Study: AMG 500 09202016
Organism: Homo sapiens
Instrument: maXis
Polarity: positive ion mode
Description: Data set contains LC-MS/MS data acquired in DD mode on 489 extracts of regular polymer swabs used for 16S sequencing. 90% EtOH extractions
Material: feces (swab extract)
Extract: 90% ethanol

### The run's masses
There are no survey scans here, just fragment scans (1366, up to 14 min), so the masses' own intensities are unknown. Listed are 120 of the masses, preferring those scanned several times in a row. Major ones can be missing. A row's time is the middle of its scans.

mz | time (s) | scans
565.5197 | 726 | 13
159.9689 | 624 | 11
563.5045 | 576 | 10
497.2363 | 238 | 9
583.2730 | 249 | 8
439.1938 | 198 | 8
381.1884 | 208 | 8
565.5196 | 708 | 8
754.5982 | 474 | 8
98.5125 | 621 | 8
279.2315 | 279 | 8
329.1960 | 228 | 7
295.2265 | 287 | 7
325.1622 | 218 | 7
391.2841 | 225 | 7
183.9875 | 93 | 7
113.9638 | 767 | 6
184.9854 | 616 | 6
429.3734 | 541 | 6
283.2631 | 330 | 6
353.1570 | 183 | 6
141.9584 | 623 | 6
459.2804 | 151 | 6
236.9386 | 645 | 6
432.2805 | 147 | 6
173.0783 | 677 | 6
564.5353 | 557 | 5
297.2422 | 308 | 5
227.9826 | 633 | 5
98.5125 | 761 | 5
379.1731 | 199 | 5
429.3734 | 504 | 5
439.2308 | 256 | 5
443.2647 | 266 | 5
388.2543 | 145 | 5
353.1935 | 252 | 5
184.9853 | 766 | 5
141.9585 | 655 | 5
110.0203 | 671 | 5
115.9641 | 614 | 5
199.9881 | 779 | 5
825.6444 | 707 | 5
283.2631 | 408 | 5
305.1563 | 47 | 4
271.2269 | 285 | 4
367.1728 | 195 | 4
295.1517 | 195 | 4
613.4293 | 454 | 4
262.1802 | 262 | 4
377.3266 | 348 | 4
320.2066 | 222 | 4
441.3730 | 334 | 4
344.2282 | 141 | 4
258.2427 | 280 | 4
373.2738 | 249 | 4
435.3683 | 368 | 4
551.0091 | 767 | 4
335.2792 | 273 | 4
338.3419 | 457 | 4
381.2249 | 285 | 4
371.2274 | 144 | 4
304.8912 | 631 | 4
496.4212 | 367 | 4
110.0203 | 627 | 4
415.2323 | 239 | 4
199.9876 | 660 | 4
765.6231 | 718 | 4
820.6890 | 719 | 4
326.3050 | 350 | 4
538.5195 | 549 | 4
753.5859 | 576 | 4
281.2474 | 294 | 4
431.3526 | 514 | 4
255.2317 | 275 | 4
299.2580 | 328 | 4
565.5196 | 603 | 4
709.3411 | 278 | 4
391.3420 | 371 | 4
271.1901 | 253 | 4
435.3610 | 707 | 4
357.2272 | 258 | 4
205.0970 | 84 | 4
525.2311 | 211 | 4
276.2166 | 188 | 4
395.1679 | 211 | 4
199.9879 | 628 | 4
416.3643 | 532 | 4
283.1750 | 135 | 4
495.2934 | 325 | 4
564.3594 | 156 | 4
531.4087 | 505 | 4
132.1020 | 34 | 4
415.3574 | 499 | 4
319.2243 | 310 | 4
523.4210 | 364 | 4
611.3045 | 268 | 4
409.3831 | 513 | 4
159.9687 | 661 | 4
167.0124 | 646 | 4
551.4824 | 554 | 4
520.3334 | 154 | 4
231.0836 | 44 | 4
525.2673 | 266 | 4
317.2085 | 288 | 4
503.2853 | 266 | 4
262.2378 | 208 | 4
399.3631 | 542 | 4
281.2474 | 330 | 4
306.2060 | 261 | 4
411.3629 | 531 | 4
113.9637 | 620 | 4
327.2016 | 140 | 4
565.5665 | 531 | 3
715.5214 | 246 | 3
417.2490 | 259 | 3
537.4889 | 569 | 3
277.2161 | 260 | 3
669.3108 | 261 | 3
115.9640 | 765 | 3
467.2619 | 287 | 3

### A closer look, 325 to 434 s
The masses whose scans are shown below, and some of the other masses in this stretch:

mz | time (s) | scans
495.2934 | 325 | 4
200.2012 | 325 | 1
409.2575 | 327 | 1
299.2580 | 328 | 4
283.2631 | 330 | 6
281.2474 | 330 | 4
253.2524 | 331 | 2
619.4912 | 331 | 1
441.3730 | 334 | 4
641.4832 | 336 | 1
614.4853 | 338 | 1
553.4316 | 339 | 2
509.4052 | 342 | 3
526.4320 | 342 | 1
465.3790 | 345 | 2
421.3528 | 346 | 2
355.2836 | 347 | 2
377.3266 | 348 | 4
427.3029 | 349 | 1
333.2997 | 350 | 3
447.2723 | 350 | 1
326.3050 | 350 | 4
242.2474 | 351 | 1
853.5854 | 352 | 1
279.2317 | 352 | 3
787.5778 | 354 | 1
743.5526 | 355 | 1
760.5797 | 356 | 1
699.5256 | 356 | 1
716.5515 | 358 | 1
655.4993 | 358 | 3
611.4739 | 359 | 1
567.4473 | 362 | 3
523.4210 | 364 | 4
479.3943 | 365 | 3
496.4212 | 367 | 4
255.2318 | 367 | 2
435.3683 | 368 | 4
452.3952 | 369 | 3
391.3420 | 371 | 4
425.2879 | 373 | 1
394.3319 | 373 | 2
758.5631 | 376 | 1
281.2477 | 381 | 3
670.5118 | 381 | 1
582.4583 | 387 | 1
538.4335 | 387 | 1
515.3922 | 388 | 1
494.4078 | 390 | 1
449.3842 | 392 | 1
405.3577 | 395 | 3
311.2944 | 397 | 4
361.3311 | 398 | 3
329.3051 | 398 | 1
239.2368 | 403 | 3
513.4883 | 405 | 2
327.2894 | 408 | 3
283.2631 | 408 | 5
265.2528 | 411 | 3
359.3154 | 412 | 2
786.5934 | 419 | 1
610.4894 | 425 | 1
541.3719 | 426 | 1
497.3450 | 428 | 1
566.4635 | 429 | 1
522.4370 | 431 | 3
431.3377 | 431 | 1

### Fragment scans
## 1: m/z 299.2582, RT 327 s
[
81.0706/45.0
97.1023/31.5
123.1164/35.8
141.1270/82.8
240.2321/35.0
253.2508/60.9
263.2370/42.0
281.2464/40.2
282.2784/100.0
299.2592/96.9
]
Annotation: Ion C18H35O3+, likely [M+H]+ of C18H34O3; structure open.
Ranked candidates for C18H34O3 [M+H]+: FA 18:1+1O, CCCCCCCCC1OC1CCCCCCCC(=O)O: 8% | 10-Oxooctadecanoic acid, CCCCCCCCC(=O)CCCCCCCCC(=O)O: 5% | other: 87%
Assigned peaks: 81.0706 C6H9+ | 123.1164 C9H15+ | 141.1270 C9H17O+ | 263.2370 C18H31O+ | 281.2464 C18H33O2+ | 299.2592 C18H35O3+ precursor

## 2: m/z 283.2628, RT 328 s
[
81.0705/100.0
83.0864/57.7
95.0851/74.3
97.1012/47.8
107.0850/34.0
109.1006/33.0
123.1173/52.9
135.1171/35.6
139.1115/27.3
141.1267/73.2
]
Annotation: Likely the lipid FA 18:1 (C18H34O2, [M+H]+).
Assigned peaks: 81.0705 C6H9+ | 83.0864 C6H11+ | 95.0851 C7H11+ | 97.1012 C7H13+ | 107.0850 C8H11+ | 109.1006 C8H13+ | 123.1173 C9H15+ | 135.1171 C10H15+ | 139.1115 C9H15O+ | 141.1267 C9H17O+

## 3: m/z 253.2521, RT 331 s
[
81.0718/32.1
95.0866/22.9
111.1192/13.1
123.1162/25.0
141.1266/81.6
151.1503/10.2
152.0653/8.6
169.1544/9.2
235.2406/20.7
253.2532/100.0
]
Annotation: Ion formula probably C17H33O+. This scan alone may not settle the call.

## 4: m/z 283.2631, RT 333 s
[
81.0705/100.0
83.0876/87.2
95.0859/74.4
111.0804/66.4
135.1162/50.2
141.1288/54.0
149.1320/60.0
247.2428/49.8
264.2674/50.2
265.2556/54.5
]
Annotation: Composition C18H35O2+; not identified further.

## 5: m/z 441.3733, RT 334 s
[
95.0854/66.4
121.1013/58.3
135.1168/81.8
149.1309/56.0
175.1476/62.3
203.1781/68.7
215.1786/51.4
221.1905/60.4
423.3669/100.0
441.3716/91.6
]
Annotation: Composition C30H49O2+; not identified further.

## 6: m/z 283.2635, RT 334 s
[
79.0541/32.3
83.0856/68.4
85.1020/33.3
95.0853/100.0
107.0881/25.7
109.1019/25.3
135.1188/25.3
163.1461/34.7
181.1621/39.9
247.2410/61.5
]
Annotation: Composition C18H35O2+; not identified further.

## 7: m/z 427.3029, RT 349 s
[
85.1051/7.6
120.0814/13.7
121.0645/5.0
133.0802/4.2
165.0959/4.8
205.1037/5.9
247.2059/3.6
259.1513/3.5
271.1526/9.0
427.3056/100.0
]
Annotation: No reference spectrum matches. No formula scored well. Fragments with one fitting formula: 121.0645 C8H9O+.

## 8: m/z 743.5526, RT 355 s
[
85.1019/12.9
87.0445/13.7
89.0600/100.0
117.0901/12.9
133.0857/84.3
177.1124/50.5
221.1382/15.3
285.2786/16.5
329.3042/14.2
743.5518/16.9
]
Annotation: [M+H]+ of C38H78O13; a weak lead is CCCCCCCCCCCCCCOCCOCCOCCOCCOCCOCCOCCOCCOCCOCCOCCOCCO or something close to it.
Ranked candidates for C38H78O13 [M+H]+: CCCCCCCCCCCCCCOCCOCCOCCOCCOCCOCCOCCOCCOCCOCCOCCOCCO: 38% | other: 62%
Assigned peaks: 85.1019 C6H13+ | 87.0445 C4H7O2+ | 89.0600 C4H9O2+ | 117.0901 C6H13O2+ | 133.0857 C6H13O3+ | 177.1124 C8H17O4+ | 221.1382 C10H21O5+ | 285.2786 C18H37O2+ | 329.3042 C20H41O3+ | 743.5518 C38H79O13+ precursor

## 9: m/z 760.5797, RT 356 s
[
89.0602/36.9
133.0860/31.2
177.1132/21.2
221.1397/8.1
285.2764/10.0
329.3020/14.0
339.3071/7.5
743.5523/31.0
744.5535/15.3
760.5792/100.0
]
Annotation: Comes out with scan 8, and the two masses fit one molecule, C38H78O13, as [M+H]+ there and [M+NH4]+ here. [M+NH4]+ of C38H78O13; a weak lead is CCCCCCCCCCCCCCOCCOCCOCCOCCOCCOCCOCCOCCOCCOCCOCCOCCO or something close to it.
Ranked candidates for C38H78O13 [M+NH4]+: CCCCCCCCCCCCCCOCCOCCOCCOCCOCCOCCOCCOCCOCCOCCOCCOCCO: 33% | other: 67%
Assigned peaks: 89.0602 C4H9O2+ | 133.0860 C6H13O3+ | 743.5523 C38H79O13+ | 760.5792 C38H82NO13+ precursor

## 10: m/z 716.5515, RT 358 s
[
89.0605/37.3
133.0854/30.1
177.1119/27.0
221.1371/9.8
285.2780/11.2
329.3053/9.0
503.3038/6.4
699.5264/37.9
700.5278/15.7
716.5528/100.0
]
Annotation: [M+NH4]+ of C36H74O12; a weak lead is CCCCCCCCCCCCCCOCCOCCOCCOCCOCCOCCOCCOCCOCCOCCOCCO or something close to it.
Ranked candidates for C36H74O12 [M+NH4]+: CCCCCCCCCCCCCCOCCOCCOCCOCCOCCOCCOCCOCCOCCOCCOCCO: 39% | other: 61%
Assigned peaks: 89.0605 C4H9O2+ | 133.0854 C6H13O3+ | 177.1119 C8H17O4+ | 285.2780 C18H37O2+ | 329.3053 C20H41O3+ | 699.5264 C36H75O12+ | 716.5528 C36H78NO12+ precursor

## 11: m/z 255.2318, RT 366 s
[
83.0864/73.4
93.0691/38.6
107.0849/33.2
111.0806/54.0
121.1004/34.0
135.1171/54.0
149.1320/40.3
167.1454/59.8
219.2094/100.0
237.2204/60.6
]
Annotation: Composition C16H31O2+; not identified further.

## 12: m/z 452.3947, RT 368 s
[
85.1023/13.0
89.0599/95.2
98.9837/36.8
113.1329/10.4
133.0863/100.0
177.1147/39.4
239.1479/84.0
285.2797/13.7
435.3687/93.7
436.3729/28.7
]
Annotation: [M+NH4]+ of C24H50O6; a weak lead is CCCCCCCCCCCCCCOCCOCCOCCOCCOCCO or something close to it.
Ranked candidates for C24H50O6 [M+NH4]+: CCCCCCCCCCCCCCOCCOCCOCCOCCOCCO: 40% | other: 60%
Assigned peaks: 113.1329 C8H17+ | 239.1479 C10H23O6+ | 435.3687 C24H51O6+

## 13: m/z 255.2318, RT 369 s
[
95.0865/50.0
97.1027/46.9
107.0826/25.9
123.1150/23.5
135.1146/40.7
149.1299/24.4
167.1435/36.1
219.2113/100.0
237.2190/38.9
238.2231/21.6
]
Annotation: Composition C16H31O2+; not identified further. This scan alone may not settle the call. Much of the strong signal is not assigned to this ion.

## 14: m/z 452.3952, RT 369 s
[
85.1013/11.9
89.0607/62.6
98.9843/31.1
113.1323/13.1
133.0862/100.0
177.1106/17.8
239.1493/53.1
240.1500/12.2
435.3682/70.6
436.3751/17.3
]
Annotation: [M+NH4]+ of C24H50O6; a weak lead is CCCCCCCCCCCCCCOCCOCCOCCOCCOCCO or something close to it.
Ranked candidates for C24H50O6 [M+NH4]+: CCCCCCCCCCCCCCOCCOCCOCCOCCOCCO: 40% | other: 60%
Assigned peaks: 85.1013 C6H13+ | 113.1323 C8H17+ | 239.1493 C10H23O6+ | 435.3682 C24H51O6+

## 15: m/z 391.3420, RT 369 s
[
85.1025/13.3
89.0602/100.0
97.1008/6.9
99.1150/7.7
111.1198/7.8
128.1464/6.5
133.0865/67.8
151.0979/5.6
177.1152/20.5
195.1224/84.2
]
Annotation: [M+H]+ of C22H46O5; a weak lead is 2-[2-[2-(2-tetradecoxyethoxy)ethoxy]ethoxy]ethanol, CCCCCCCCCCCCCCOCCOCCOCCOCCO or something close to it.
Assigned peaks: 97.1008 C7H13+ | 195.1224 C8H19O5+

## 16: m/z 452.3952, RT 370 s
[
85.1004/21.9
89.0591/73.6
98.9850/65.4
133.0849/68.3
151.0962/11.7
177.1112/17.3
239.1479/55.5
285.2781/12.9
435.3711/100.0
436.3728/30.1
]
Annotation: Composition C24H54NO6+; not identified further. Another ion of the same compound would help confirm this.
Assigned peaks: 85.1004 C6H13+ | 151.0962 C6H15O4+ | 239.1479 C10H23O6+

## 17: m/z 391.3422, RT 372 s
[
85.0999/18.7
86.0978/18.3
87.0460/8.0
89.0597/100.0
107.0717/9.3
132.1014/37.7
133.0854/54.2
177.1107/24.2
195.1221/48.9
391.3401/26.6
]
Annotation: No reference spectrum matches. No formula scored well. Fragments with one fitting formula: 133.0854 C6H13O3+, 132.1014 C6H14NO2+, 89.0597 C4H9O2+. Often a marker: 133.0854 (polyethylene glycol unit), 89.0597 (polyethylene glycol unit); isomers are possible.

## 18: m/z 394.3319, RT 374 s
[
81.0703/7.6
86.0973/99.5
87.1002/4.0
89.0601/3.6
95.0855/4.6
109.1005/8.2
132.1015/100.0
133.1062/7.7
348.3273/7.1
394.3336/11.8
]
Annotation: Tentatively the lipid FA 18:2 amide of leucine (C24H43NO3, [M+H]+).
Assigned peaks: 81.0703 C6H9+ | 86.0973 C5H12N+ | 95.0855 C7H11+ | 109.1005 C8H13+ | 132.1015 C6H14NO2+ | 394.3336 C24H44NO3+ precursor

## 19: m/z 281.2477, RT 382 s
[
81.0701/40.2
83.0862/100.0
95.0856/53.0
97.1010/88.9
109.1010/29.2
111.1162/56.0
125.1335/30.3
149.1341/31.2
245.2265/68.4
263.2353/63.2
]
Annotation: Ion C18H33O2+, likely [M+H]+ of C18H32O2; structure open.
Assigned peaks: 81.0701 C6H9+ | 83.0862 C6H11+ | 95.0856 C7H11+ | 97.1010 C7H13+ | 109.1010 C8H13+ | 111.1162 C8H15+ | 245.2265 C18H29+

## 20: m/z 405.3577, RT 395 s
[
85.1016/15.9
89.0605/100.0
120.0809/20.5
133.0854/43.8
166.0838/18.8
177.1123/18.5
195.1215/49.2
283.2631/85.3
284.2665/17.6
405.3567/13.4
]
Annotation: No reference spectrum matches. No formula scored well. Fragments with one fitting formula: 133.0854 C6H13O3+, 120.0809 C8H10N+, 85.1016 C6H13+. Often a marker: 133.0854 (polyethylene glycol unit), 120.0809 (phenylalanine immonium); isomers are possible.

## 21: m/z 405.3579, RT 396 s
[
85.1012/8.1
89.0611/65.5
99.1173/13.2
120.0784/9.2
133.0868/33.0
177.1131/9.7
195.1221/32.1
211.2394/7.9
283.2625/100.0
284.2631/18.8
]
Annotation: Ion formula probably C23H49O5+. This scan alone may not settle the call.

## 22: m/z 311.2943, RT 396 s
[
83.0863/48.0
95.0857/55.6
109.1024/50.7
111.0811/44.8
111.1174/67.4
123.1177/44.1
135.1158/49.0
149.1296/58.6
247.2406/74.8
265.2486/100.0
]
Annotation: Composition C20H39O2+; not identified further.

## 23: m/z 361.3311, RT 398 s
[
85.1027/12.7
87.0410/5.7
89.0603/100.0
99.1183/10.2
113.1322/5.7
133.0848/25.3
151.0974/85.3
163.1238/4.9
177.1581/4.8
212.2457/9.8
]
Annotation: Ion C21H45O4+, likely [M+H]+ of C21H44O4; structure open. This scan alone may not settle the call.
Ranked candidates for C21H44O4 [M+H]+: 2-[2-(2-pentadecoxyethoxy)ethoxy]ethanol, CCCCCCCCCCCCCCCOCCOCCOCCO: 35% | other: 65%
Assigned peaks: 113.1322 C8H17+ | 151.0974 C6H15O4+

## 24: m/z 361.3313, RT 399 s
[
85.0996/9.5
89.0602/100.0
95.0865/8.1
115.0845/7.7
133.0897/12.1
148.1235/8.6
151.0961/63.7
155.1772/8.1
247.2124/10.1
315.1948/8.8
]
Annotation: Ion C21H45O4+, likely [M+H]+ of C21H44O4; structure open. This scan alone may not settle the call.
Ranked candidates for C21H44O4 [M+H]+: 2-[2-(2-pentadecoxyethoxy)ethoxy]ethanol, CCCCCCCCCCCCCCCOCCOCCOCCO: 35% | other: 65%
Assigned peaks: 151.0961 C6H15O4+

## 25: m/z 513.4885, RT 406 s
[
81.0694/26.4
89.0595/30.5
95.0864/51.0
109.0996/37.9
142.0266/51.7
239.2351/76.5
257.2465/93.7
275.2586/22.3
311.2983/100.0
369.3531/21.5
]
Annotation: Ion formula probably C32H65O4+.

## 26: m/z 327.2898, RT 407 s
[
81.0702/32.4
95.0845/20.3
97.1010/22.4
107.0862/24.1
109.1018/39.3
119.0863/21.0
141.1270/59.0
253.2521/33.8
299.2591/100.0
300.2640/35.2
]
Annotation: Ion formula probably C20H39O3+.

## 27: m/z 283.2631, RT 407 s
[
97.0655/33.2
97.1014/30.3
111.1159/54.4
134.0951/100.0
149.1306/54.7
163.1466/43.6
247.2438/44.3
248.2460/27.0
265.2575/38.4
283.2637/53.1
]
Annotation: Composition C18H35O2+; not identified further.

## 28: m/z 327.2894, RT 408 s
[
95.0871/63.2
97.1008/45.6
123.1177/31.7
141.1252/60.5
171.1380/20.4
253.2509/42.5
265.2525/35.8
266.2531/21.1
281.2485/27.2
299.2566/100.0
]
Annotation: Ion formula probably C20H39O3+.

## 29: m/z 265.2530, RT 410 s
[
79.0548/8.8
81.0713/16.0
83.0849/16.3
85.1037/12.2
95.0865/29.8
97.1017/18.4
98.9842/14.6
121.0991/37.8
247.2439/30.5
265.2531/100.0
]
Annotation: Composition C18H33O+; not identified further. This scan alone may not settle the call.

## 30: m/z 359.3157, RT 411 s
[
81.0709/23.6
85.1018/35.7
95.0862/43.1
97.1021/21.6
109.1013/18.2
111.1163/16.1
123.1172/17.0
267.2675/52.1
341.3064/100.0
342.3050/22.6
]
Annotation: Likely the lipid MG 18:0 (C21H42O4, [M+H]+).
Assigned peaks: 85.1018 C6H13+ | 95.0862 C7H11+ | 97.1021 C7H13+ | 109.1013 C8H13+ | 111.1163 C8H15+ | 123.1172 C9H15+ | 267.2675 C18H35O+

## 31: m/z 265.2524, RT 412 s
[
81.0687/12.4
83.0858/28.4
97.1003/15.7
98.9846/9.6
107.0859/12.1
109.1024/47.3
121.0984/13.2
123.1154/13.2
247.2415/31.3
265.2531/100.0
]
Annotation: Composition C18H33O+; not identified further.

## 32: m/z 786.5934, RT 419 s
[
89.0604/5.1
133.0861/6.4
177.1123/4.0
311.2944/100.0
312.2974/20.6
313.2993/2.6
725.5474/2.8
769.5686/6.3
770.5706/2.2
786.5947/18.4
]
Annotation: [M+NH4]+ of C40H80O13; a weak lead is CCCCCCCCCCCCCCCCCC(=O)OCCOCCOCCOCCOCCOCCOCCOCCOCCOCCOCCO or something close to it. Likely class: Fatty Acyls.
Ranked candidates for C40H80O13 [M+NH4]+: CCCCCCCCCCCCCCCCCC(=O)OCCOCCOCCOCCOCCOCCOCCOCCOCCOCCOCCO: 39% | other: 61%
Assigned peaks: 89.0604 C4H9O2+ | 133.0861 C6H13O3+ | 177.1123 C8H17O4+ | 311.2944 C20H39O2+ | 769.5686 C40H81O13+ | 786.5947 C40H84NO13+ precursor

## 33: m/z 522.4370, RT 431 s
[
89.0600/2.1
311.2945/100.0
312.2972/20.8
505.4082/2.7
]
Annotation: Composition C28H60NO7+; not identified further. Much of the strong signal is not assigned to this ion.

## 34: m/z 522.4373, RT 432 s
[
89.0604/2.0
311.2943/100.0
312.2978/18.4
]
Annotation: Composition C28H60NO7+; not identified further. Much of the strong signal is not assigned to this ion.

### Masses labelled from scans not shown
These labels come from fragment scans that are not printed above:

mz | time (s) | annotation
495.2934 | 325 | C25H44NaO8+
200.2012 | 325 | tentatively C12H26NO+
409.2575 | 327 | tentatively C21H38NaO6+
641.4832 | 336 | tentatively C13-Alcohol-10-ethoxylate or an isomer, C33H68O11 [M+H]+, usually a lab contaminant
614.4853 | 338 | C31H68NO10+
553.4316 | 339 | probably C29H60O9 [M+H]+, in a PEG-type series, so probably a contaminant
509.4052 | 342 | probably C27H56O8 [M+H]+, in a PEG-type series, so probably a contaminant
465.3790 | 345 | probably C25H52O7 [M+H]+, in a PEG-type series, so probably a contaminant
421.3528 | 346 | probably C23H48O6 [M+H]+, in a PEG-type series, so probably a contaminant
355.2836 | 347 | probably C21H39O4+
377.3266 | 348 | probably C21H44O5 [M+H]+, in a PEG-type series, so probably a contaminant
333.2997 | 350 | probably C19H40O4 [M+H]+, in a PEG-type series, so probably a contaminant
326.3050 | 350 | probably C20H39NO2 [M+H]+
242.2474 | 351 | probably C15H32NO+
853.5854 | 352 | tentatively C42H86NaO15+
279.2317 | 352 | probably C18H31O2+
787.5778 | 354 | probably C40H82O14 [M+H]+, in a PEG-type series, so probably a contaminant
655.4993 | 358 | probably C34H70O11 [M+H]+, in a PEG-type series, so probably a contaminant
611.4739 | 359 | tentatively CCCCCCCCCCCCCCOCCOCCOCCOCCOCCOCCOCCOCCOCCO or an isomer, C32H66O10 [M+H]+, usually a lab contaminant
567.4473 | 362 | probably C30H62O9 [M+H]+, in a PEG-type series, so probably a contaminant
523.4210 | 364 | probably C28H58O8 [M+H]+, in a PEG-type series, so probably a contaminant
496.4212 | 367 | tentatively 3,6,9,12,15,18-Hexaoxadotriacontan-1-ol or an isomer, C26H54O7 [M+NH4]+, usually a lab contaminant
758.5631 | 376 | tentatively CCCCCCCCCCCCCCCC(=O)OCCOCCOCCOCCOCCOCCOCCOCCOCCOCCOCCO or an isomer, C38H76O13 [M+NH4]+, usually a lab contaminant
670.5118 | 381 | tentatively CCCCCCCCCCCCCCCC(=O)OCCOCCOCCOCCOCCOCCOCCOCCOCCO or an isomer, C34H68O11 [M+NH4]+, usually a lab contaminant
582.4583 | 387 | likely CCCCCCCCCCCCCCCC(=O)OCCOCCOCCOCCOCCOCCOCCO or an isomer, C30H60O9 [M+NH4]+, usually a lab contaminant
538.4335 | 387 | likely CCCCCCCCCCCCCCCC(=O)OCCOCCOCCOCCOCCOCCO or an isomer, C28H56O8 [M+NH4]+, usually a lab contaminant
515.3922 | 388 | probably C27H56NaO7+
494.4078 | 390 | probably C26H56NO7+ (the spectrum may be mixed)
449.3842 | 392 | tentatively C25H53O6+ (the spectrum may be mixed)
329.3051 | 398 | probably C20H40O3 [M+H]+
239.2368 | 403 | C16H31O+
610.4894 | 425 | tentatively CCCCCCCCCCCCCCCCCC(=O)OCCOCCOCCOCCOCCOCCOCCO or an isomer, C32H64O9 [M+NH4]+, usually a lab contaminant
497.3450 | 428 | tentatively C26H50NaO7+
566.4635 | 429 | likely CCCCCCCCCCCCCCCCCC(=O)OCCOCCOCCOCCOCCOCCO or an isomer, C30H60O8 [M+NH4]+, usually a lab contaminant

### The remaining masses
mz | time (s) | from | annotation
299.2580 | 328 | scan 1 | probably C18H34O3 [M+H]+
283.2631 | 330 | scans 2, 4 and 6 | likely FA 18:1, C18H34O2 [M+H]+
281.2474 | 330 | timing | probably [M+H-H2O]+ of the molecule that gives 299.2580 (C18H34O3)
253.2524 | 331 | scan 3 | tentatively C17H33O+
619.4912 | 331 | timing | probably [2M+Na]+ of the molecule that gives 299.2580 (C18H34O3)
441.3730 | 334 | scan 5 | probably C30H49O2+
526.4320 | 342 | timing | probably [M+NH4]+ of the molecule that gives 509.4052 (C27H56O8), in a PEG-type series, so probably a contaminant
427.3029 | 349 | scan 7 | unassigned
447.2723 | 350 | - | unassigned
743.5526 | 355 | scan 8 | tentatively CCCCCCCCCCCCCCOCCOCCOCCOCCOCCOCCOCCOCCOCCOCCOCCOCCO or an isomer, C38H78O13 [M+H]+, usually a lab contaminant
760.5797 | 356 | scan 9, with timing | probably [M+NH4]+ of the molecule that gives 743.5526 (C38H78O13), usually a lab contaminant
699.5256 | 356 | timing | probably [M+H]+ of the molecule that gives 716.5515 (C36H74O12), usually a lab contaminant
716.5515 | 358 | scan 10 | tentatively CCCCCCCCCCCCCCOCCOCCOCCOCCOCCOCCOCCOCCOCCOCCOCCO or an isomer, C36H74O12 [M+NH4]+, usually a lab contaminant
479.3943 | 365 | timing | probably [M+H]+ of the molecule that gives 496.4212 (tentatively 3,6,9,12,15,18-Hexaoxadotriacontan-1-ol or an isomer), usually a lab contaminant
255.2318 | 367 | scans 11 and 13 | probably C16H31O2+
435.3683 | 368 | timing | probably [M+H]+ of the molecule that gives 452.3952 (tentatively CCCCCCCCCCCCCCOCCOCCOCCOCCOCCO or an isomer), usually a lab contaminant
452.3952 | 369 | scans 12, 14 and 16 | tentatively CCCCCCCCCCCCCCOCCOCCOCCOCCOCCO or an isomer, C24H50O6 [M+NH4]+, usually a lab contaminant
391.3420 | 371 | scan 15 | tentatively 2-[2-[2-(2-tetradecoxyethoxy)ethoxy]ethoxy]ethanol or an isomer, C22H46O5 [M+H]+, usually a lab contaminant
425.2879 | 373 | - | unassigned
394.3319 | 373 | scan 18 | tentatively FA 18:2 amide of leucine, C24H43NO3 [M+H]+
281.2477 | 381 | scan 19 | probably C18H32O2 [M+H]+
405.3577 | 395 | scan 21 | tentatively C23H49O5+
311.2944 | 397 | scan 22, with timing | probably [M+H-H2O]+ of the molecule that gives 329.3051 (C20H40O3)
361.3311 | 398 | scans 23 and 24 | probably C21H44O4 [M+H]+
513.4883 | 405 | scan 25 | tentatively C32H65O4+
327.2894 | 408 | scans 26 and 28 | tentatively C20H39O3+
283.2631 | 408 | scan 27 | probably C18H35O2+
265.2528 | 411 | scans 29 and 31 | probably C18H33O+
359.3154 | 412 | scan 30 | likely MG 18:0, C21H42O4 [M+H]+
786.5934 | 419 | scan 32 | tentatively CCCCCCCCCCCCCCCCCC(=O)OCCOCCOCCOCCOCCOCCOCCOCCOCCOCCOCCO or an isomer, C40H80O13 [M+NH4]+, usually a lab contaminant
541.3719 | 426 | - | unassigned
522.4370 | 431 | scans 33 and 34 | probably C28H60NO7+ (the spectrum may be mixed)
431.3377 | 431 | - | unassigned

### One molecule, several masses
- At 328 s, 3 masses probably come from one molecule, C18H34O3: 299.2580 [M+H]+, 281.2474 [M+H-H2O]+ and 619.4912 [2M+Na]+.
- At 342 s, 2 masses probably come from one molecule, C27H56O8, in a PEG-type series, so probably a contaminant: 509.4052 [M+H]+ and 526.4320 [M+NH4]+.
- At 355 s, 2 masses probably come from one molecule, tentatively CCCCCCCCCCCCCCOCCOCCOCCOCCOCCOCCOCCOCCOCCOCCOCCOCCO or an isomer (C38H78O13), usually a lab contaminant: 743.5526 [M+H]+ and 760.5797 [M+NH4]+.
- At 358 s, 2 masses probably come from one molecule, tentatively CCCCCCCCCCCCCCOCCOCCOCCOCCOCCOCCOCCOCCOCCOCCOCCO or an isomer (C36H74O12), usually a lab contaminant: 716.5515 [M+NH4]+ and 699.5256 [M+H]+.
- At 367 s, 2 masses probably come from one molecule, tentatively 3,6,9,12,15,18-Hexaoxadotriacontan-1-ol or an isomer (C26H54O7), usually a lab contaminant: 496.4212 [M+NH4]+ and 479.3943 [M+H]+.
- At 369 s, 2 masses probably come from one molecule, tentatively CCCCCCCCCCCCCCOCCOCCOCCOCCOCCO or an isomer (C24H50O6), usually a lab contaminant: 452.3952 [M+NH4]+ and 435.3683 [M+H]+.
- At 398 s, 2 masses probably come from one molecule, C20H40O3: 329.3051 [M+H]+ and 311.2944 [M+H-H2O]+.